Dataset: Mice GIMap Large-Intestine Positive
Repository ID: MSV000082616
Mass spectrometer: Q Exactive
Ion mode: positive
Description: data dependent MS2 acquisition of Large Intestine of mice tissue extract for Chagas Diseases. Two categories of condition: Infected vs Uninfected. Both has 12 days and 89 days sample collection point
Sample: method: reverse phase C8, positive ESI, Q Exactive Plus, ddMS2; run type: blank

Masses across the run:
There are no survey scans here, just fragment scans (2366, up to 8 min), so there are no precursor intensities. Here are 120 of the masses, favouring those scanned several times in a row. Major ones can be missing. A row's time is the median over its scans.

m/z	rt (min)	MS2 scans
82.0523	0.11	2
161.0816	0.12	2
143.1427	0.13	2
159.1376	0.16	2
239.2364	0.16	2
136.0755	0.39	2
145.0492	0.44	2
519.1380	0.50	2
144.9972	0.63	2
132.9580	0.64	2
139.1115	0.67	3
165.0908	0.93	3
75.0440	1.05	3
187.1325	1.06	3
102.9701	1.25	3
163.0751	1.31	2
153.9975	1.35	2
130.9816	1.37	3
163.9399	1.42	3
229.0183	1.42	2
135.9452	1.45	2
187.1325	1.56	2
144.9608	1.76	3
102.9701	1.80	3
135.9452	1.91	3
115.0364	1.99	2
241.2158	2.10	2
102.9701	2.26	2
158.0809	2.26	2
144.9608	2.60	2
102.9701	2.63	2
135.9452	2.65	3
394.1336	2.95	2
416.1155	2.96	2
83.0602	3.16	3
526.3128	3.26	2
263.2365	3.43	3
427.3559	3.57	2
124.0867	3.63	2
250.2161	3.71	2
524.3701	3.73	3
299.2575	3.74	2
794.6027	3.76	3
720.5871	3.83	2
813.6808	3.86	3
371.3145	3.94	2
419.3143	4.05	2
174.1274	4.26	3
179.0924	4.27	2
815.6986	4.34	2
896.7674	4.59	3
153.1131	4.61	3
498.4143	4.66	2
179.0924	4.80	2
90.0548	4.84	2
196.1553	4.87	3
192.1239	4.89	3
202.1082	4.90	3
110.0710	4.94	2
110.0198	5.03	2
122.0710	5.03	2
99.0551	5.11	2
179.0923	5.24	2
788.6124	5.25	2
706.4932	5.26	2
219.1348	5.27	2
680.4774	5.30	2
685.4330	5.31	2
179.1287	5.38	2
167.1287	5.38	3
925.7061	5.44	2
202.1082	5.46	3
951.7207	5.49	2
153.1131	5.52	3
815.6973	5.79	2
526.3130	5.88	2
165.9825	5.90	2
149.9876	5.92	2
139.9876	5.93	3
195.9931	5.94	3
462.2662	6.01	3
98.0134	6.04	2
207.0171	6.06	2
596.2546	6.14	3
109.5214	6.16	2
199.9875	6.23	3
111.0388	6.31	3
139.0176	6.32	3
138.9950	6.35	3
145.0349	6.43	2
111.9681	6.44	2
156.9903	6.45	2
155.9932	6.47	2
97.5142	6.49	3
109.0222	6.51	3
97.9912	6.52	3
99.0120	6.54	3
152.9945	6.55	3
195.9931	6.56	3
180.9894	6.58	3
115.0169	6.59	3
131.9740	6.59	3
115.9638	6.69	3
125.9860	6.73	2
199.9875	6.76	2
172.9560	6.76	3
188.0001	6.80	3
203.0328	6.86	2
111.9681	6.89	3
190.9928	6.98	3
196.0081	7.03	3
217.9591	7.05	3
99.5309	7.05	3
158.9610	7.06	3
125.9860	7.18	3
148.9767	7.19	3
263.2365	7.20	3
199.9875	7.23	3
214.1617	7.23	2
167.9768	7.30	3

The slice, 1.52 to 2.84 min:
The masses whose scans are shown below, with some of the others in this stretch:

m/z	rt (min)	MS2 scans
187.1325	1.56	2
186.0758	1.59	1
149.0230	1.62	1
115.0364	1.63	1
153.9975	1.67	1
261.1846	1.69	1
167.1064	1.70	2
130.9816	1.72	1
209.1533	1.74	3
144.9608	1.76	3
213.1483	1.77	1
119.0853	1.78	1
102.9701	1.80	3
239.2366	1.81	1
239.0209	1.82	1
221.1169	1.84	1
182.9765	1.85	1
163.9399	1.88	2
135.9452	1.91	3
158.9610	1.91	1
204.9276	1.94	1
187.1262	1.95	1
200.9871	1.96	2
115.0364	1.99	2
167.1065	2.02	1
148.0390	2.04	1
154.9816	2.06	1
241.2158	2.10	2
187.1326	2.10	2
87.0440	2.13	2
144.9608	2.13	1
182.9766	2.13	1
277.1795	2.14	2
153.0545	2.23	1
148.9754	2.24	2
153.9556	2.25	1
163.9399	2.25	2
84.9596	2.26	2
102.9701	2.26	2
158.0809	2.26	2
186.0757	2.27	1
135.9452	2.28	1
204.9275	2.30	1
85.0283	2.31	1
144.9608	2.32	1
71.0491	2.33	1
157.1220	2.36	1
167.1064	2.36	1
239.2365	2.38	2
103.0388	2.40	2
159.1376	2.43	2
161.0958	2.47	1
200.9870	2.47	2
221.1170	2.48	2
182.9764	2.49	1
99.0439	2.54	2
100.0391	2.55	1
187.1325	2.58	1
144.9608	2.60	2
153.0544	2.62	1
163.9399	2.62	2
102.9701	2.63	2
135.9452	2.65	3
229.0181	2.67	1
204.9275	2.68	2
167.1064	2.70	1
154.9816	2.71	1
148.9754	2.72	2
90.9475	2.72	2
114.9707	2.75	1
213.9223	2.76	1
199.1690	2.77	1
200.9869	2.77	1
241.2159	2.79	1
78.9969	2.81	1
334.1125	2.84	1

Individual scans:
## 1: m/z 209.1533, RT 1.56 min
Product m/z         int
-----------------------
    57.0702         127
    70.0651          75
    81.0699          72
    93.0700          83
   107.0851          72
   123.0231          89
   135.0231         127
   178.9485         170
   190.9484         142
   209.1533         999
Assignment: Fragments with one fitting formula: 107.0851 C8H11+, 93.0700 C7H9+, 81.0699 C6H9+, 57.0702 C4H9+.

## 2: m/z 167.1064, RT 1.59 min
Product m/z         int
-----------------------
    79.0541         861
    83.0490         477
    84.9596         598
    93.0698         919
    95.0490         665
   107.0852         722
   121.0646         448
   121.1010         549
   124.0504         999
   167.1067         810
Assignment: Precursor loses CH2O2 to 121.1010, C2H6O to 121.0646, C2H4O2 to 107.0852. Fragments with one fitting formula: 124.0504 C5H6N3O+, 121.1010 C9H13+, 121.0646 C8H9O+, 107.0852 C8H11+, 95.0490 C6H7O+, 93.0698 C7H9+, 83.0490 C5H7O+, 79.0541 C6H7+.

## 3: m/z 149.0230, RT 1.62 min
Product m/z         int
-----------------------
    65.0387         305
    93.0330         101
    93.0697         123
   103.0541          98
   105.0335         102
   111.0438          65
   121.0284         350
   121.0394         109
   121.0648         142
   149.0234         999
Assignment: Composition C8H5O3+; not identified further. Possibly formed in the source. (p = 1.00).
Annotated peaks: 65.0387: C5H5+; 93.0330: C6H5O+; 105.0335: C7H5O+; 121.0284: C7H5O2+; 149.0234: C8H5O3+ (precursor)

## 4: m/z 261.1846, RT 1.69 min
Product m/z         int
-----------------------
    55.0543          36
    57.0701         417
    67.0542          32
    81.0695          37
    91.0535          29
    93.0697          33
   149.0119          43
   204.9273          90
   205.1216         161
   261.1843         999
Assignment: Composition C17H25O2+; not identified further. (p = 0.94).
Annotated peaks: 55.0543: C4H7+; 57.0701: C4H9+; 67.0542: C5H7+; 81.0695: C6H9+; 91.0535: C7H7+; 93.0697: C7H9+; 205.1216: C13H17O2+; 261.1843: C17H25O2+ (precursor)
Chance of each structure for C17H24O2 [M+H]+: 3-(3,5-ditert-butyl-4-hydroxyphenyl)prop-2-enal, CC(C)(C)c1cc(C=CC=O)cc(C(C)(C)C)c1O (0.10); CC(C)(C)OC(=O)C1CC2CC1C1C3C=CC(C3)C21 (0.05); none of these (0.85)

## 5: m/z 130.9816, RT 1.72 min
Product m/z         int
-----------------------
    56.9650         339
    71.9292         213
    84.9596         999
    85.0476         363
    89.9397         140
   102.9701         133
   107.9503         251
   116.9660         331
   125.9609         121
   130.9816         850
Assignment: Unassigned.

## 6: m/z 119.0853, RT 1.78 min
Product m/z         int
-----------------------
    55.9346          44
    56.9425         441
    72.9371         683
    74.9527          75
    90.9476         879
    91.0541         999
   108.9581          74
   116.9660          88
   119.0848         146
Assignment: Ion formula probably C9H11+. Possibly formed in the source. Some main peaks are unassigned, so the spectrum may be mixed.

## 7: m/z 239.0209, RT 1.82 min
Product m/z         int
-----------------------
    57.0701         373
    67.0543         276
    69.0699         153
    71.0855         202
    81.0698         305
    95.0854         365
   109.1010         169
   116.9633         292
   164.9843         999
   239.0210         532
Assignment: Probably not a sample metabolite as such: iron adduct ion, FeC6H15O6+. (p = 0.77)

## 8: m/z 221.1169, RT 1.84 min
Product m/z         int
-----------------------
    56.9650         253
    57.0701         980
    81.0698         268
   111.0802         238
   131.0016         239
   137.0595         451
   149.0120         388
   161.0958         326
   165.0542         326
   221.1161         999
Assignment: Composition C13H17O3+; not identified further. (p = 0.98).
Annotated peaks: 57.0701: C4H9+; 81.0698: C6H9+; 111.0802: C7H11O+; 137.0595: C8H9O2+; 161.0958: C11H13O+; 165.0542: C9H9O3+; 221.1161: C13H17O3+ (precursor)

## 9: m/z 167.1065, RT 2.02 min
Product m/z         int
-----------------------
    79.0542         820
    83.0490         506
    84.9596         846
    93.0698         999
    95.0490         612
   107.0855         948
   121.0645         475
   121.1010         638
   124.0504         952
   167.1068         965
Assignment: Composition C10H15O2+; not identified further. (p = 1.00).
Annotated peaks: 79.0542: C6H7+; 83.0490: C5H7O+; 93.0698: C7H9+; 95.0490: C6H7O+; 107.0855: C8H11+; 121.0645: C8H9O+; 121.1010: C9H13+; 167.1068: C10H15O2+ (precursor)

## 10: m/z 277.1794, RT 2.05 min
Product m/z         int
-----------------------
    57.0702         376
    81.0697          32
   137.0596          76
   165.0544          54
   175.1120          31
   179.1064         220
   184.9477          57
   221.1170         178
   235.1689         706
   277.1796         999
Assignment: Likely formula C17H24O3 ([M+H]+, ion C17H25O3+). (p = 0.78).
Annotated peaks: 57.0702: C4H9+; 81.0697: C6H9+; 137.0596: C8H9O2+; 165.0544: C9H9O3+; 175.1120: C12H15O+; 179.1064: C11H15O2+; 221.1170: C13H17O3+; 235.1689: C15H23O2+; 277.1796: C17H25O3+ (precursor)
Chance of each structure for C17H24O3 [M+H]+: (2,6-ditert-butyl-4-formylphenyl) acetate, CC(=O)Oc1c(C(C)(C)C)cc(C=O)cc1C(C)(C)C (0.38); (2,4-ditert-butyl-6-formylphenyl) acetate, CC(=O)Oc1c(C=O)cc(C(C)(C)C)cc1C(C)(C)C (0.05); (3,6-ditert-butyl-2-formylphenyl) acetate, CC(=O)Oc1c(C(C)(C)C)ccc(C(C)(C)C)c1C=O (0.03); CC(=O)OC=C1C=C(C(C)(C)C)C(=O)C(C(C)(C)C)=C1 (0.03); none of these (0.51)

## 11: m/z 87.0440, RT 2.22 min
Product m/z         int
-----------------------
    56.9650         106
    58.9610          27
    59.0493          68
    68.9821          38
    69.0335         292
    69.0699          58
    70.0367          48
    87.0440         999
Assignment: Tentatively gamma-Butyrolactone, O=C1CCCO1 (C4H6O2, [M+H]+). (p = 0.54).
Annotated peaks: 59.0493: C3H7O+; 69.0335: C4H5O+; 87.0440: C4H7O2+ (precursor)
Chance of each structure for C4H6O2 [M+H]+: gamma-Butyrolactone, O=C1CCCO1 (0.54); Crotonic acid, CC=CC(=O)O (0.04); none of these (0.42)

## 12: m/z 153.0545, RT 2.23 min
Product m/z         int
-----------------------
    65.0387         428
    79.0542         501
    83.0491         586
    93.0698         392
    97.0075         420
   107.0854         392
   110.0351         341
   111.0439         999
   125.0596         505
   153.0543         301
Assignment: Composition C8H9O3+; not identified further. (p = 1.00).
Annotated peaks: 65.0387: C5H5+; 79.0542: C6H7+; 83.0491: C5H7O+; 110.0351: C6H6O2+•; 111.0439: C6H7O2+; 125.0596: C7H9O2+; 153.0543: C8H9O3+ (precursor)

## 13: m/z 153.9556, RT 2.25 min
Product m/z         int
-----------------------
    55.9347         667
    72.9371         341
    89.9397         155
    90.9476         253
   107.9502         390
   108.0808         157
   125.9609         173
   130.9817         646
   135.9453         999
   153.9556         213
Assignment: Precursor loses H2O to 135.9453, CO to 125.9609, CH2O2 to 107.9502, CH2O2 + H2O to 89.9397.

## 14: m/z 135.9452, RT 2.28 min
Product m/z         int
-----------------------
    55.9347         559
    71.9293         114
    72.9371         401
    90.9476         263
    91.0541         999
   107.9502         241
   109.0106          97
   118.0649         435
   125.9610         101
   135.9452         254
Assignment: Reads as inorganic or metal-containing ion. (p = 0.80)

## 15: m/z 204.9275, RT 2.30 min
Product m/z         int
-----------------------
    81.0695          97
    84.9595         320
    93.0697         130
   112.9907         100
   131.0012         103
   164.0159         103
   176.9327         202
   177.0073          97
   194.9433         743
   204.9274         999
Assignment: Precursor loses CO to 176.9327.

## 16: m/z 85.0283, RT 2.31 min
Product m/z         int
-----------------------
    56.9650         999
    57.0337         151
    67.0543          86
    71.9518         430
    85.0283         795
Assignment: Likely formula C4H4O2 ([M+H]+, ion C4H5O2+).

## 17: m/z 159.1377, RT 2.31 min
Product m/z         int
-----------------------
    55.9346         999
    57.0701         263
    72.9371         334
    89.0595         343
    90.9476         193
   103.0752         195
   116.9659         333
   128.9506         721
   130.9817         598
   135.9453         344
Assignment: Likely formula C9H18O2 ([M+H]+, ion C9H19O2+). Some main peaks are unassigned, so the spectrum may be mixed.

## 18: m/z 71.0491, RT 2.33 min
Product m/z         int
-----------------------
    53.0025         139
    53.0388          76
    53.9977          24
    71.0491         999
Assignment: Likely formula C4H6O ([M+H]+, ion C4H7O+).

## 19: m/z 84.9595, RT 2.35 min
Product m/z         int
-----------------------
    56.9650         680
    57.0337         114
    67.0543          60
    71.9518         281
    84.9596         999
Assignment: Reads as inorganic or metal-containing ion. (p = 0.80)

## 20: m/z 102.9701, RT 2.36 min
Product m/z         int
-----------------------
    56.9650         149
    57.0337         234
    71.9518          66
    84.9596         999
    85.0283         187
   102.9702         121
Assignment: Precursor loses H2O to 84.9596, CH2O2 to 56.9650.

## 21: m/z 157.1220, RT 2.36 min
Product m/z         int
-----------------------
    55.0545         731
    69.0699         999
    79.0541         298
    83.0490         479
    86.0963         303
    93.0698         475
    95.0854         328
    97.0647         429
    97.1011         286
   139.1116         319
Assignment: Precursor loses H2O to 139.1116, C2H4O2 to 97.1011. Fragments with one fitting formula: 139.1116 C9H15O+, 97.1011 C7H13+, 97.0647 C6H9O+, 95.0854 C7H11+, 86.0963 C5H12N+, 83.0490 C5H7O+, 69.0699 C5H9+, 55.0545 C4H7+. Commonly read as 86.0963 (leucine or isoleucine immonium), though other structures fit.

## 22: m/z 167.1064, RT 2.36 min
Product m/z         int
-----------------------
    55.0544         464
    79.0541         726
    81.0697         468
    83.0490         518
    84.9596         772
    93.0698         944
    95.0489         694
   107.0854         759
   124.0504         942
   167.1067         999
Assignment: Composition C10H15O2+; not identified further. (p = 1.00).
Annotated peaks: 55.0544: C4H7+; 79.0541: C6H7+; 81.0697: C6H9+; 83.0490: C5H7O+; 93.0698: C7H9+; 95.0489: C6H7O+; 107.0854: C8H11+; 167.1067: C10H15O2+ (precursor)

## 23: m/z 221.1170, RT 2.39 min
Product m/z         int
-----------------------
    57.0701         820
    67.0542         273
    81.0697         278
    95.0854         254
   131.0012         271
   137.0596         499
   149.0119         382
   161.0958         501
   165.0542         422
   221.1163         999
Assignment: Composition C13H17O3+; not identified further. (p = 0.98).
Annotated peaks: 57.0701: C4H9+; 67.0542: C5H7+; 81.0697: C6H9+; 95.0854: C7H11+; 137.0596: C8H9O2+; 161.0958: C11H13O+; 165.0542: C9H9O3+; 221.1163: C13H17O3+ (precursor)

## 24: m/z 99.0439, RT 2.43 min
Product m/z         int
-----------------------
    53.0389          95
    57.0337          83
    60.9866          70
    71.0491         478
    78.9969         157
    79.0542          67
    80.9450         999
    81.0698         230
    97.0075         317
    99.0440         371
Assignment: Composition C5H7O2+; not identified further.

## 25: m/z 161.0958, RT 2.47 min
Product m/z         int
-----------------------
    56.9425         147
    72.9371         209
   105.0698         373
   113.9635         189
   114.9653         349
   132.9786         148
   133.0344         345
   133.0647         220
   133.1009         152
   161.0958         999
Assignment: Composition C11H13O+; not identified further.

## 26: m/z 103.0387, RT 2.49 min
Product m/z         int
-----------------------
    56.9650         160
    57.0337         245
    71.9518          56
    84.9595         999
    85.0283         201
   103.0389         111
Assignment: Likely formula C4H6O3 ([M+H]+, ion C4H7O3+). Some main peaks are unassigned, so the spectrum may be mixed.

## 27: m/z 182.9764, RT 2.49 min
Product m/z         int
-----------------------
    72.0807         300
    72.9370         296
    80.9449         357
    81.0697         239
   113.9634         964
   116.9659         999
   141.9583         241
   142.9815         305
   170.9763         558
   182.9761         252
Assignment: No annotation.

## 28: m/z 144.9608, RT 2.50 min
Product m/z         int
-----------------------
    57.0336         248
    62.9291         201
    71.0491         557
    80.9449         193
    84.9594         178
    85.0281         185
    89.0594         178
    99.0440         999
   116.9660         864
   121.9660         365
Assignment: Precursor loses CO to 116.9660, CH2O2 + H2O to 80.9449.

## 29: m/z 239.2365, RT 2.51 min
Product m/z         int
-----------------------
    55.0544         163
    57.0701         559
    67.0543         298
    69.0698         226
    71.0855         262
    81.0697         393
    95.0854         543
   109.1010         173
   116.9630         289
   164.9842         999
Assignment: Composition C16H31O+; not identified further. (p = 1.00).
Annotated peaks: 55.0544: C4H7+; 57.0701: C4H9+; 67.0543: C5H7+; 69.0698: C5H9+; 71.0855: C5H11+; 81.0697: C6H9+; 95.0854: C7H11+; 109.1010: C8H13+
Chance of each structure for C16H30O [M+H]+: hexadec-1-yn-3-ol, C#CC(O)CCCCCCCCCCCCC (0.07); hexadec-1-en-5-one, C=CCCC(=O)CCCCCCCCCCC (0.04); none of these (0.89)

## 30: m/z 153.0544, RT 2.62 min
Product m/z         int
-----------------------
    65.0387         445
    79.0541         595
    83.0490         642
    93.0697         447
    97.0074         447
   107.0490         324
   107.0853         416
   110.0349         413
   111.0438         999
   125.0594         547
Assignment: Composition C8H9O3+; not identified further. (p = 1.00).
Annotated peaks: 65.0387: C5H5+; 79.0541: C6H7+; 83.0490: C5H7O+; 107.0490: C7H7O+; 111.0438: C6H7O2+; 125.0594: C7H9O2+

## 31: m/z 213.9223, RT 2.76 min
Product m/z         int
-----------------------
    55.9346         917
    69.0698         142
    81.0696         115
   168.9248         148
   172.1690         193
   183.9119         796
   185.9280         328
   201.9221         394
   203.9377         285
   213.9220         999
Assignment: Precursor loses CO to 185.9280, CH2O to 183.9119.

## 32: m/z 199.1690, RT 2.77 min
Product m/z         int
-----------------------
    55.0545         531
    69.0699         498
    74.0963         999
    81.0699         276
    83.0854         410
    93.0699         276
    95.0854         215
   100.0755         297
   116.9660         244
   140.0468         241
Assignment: Fragments with one fitting formula: 95.0854 C7H11+, 83.0854 C6H11+, 81.0699 C6H9+, 69.0699 C5H9+, 55.0545 C4H7+.

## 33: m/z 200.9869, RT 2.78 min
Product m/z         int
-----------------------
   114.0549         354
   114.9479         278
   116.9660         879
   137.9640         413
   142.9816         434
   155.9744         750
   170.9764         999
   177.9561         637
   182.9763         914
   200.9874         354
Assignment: Reads as inorganic or metal-containing ion. (p = 0.80)

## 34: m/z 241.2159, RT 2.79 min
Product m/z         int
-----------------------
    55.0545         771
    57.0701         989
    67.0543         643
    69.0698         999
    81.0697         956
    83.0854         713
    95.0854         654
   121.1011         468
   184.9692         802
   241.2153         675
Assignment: Fragments with one fitting formula: 95.0854 C7H11+, 83.0854 C6H11+, 81.0697 C6H9+, 69.0698 C5H9+, 67.0543 C5H7+, 57.0701 C4H9+, 55.0545 C4H7+.

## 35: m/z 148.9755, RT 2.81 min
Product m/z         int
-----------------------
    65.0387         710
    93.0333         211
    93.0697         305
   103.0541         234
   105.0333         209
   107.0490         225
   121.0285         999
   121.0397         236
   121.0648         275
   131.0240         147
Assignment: No confident match or formula.

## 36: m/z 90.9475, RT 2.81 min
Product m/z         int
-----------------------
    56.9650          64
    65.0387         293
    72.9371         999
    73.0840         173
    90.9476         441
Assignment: Precursor loses H2O to 72.9371.

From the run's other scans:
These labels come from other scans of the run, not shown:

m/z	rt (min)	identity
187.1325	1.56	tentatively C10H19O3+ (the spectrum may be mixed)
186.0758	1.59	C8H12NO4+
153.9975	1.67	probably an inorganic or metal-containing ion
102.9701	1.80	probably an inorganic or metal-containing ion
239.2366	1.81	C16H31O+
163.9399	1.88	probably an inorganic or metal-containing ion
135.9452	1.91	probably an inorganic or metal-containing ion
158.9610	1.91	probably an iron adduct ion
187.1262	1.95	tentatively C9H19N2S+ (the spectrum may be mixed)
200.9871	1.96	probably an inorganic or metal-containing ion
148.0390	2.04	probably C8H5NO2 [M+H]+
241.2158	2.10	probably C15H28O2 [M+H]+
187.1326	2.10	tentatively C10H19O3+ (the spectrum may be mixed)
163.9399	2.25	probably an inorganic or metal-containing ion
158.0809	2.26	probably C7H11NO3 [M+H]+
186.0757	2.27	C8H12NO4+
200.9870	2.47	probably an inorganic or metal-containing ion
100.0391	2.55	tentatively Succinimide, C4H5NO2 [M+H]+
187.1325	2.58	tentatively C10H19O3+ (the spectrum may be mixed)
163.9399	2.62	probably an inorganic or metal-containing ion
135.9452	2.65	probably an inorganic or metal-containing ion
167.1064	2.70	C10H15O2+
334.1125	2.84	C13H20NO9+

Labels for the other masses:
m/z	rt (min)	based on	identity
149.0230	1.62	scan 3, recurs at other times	C8H5O3+ (perhaps background, or a peak's tail)
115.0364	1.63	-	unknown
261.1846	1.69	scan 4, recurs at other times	C17H25O2+ (perhaps background, or a peak's tail)
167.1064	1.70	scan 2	unknown
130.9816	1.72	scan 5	unknown
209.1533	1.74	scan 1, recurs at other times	unknown (perhaps background, or a peak's tail)
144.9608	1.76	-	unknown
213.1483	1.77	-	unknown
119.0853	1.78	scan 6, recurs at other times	tentatively C9H11+ (the spectrum may be mixed) (perhaps background, or a peak's tail)
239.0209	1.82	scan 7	probably an iron adduct ion
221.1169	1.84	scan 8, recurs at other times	C13H17O3+ (perhaps background, or a peak's tail)
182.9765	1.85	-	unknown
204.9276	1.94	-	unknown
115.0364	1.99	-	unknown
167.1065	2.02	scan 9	C10H15O2+
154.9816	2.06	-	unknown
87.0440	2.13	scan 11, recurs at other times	tentatively gamma-Butyrolactone, C4H6O2 [M+H]+ (perhaps background, or a peak's tail)
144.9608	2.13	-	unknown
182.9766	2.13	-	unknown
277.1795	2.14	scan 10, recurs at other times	probably C17H24O3 [M+H]+ (perhaps background, or a peak's tail)
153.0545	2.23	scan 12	C8H9O3+
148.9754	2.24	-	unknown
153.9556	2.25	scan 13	unknown
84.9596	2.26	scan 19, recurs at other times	probably an inorganic or metal-containing ion (perhaps background, or a peak's tail)
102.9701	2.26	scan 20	unknown
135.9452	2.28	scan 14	probably an inorganic or metal-containing ion
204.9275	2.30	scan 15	unknown
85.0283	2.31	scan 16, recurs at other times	probably C4H4O2 [M+H]+ (perhaps background, or a peak's tail)
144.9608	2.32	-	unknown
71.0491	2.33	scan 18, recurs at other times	probably C4H6O [M+H]+ (perhaps background, or a peak's tail)
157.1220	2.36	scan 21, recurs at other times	unknown (perhaps background, or a peak's tail)
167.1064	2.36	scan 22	C10H15O2+
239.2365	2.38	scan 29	C16H31O+
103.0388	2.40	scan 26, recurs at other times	probably C4H6O3 [M+H]+ (the spectrum may be mixed) (perhaps background, or a peak's tail)
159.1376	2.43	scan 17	probably C9H18O2 [M+H]+ (the spectrum may be mixed)
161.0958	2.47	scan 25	probably C11H13O+
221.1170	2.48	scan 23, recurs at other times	C13H17O3+ (perhaps background, or a peak's tail)
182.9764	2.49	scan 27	unknown
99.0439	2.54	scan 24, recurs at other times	probably C5H7O2+ (perhaps background, or a peak's tail)
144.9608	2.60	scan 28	unknown
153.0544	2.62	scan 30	C8H9O3+
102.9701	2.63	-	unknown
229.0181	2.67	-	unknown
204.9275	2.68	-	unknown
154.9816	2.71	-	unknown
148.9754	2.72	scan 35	unknown
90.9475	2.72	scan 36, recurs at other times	unknown (perhaps background, or a peak's tail)
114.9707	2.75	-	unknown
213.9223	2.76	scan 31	unknown
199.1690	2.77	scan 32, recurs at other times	unknown (perhaps background, or a peak's tail)
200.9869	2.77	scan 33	probably an inorganic or metal-containing ion
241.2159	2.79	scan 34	unknown
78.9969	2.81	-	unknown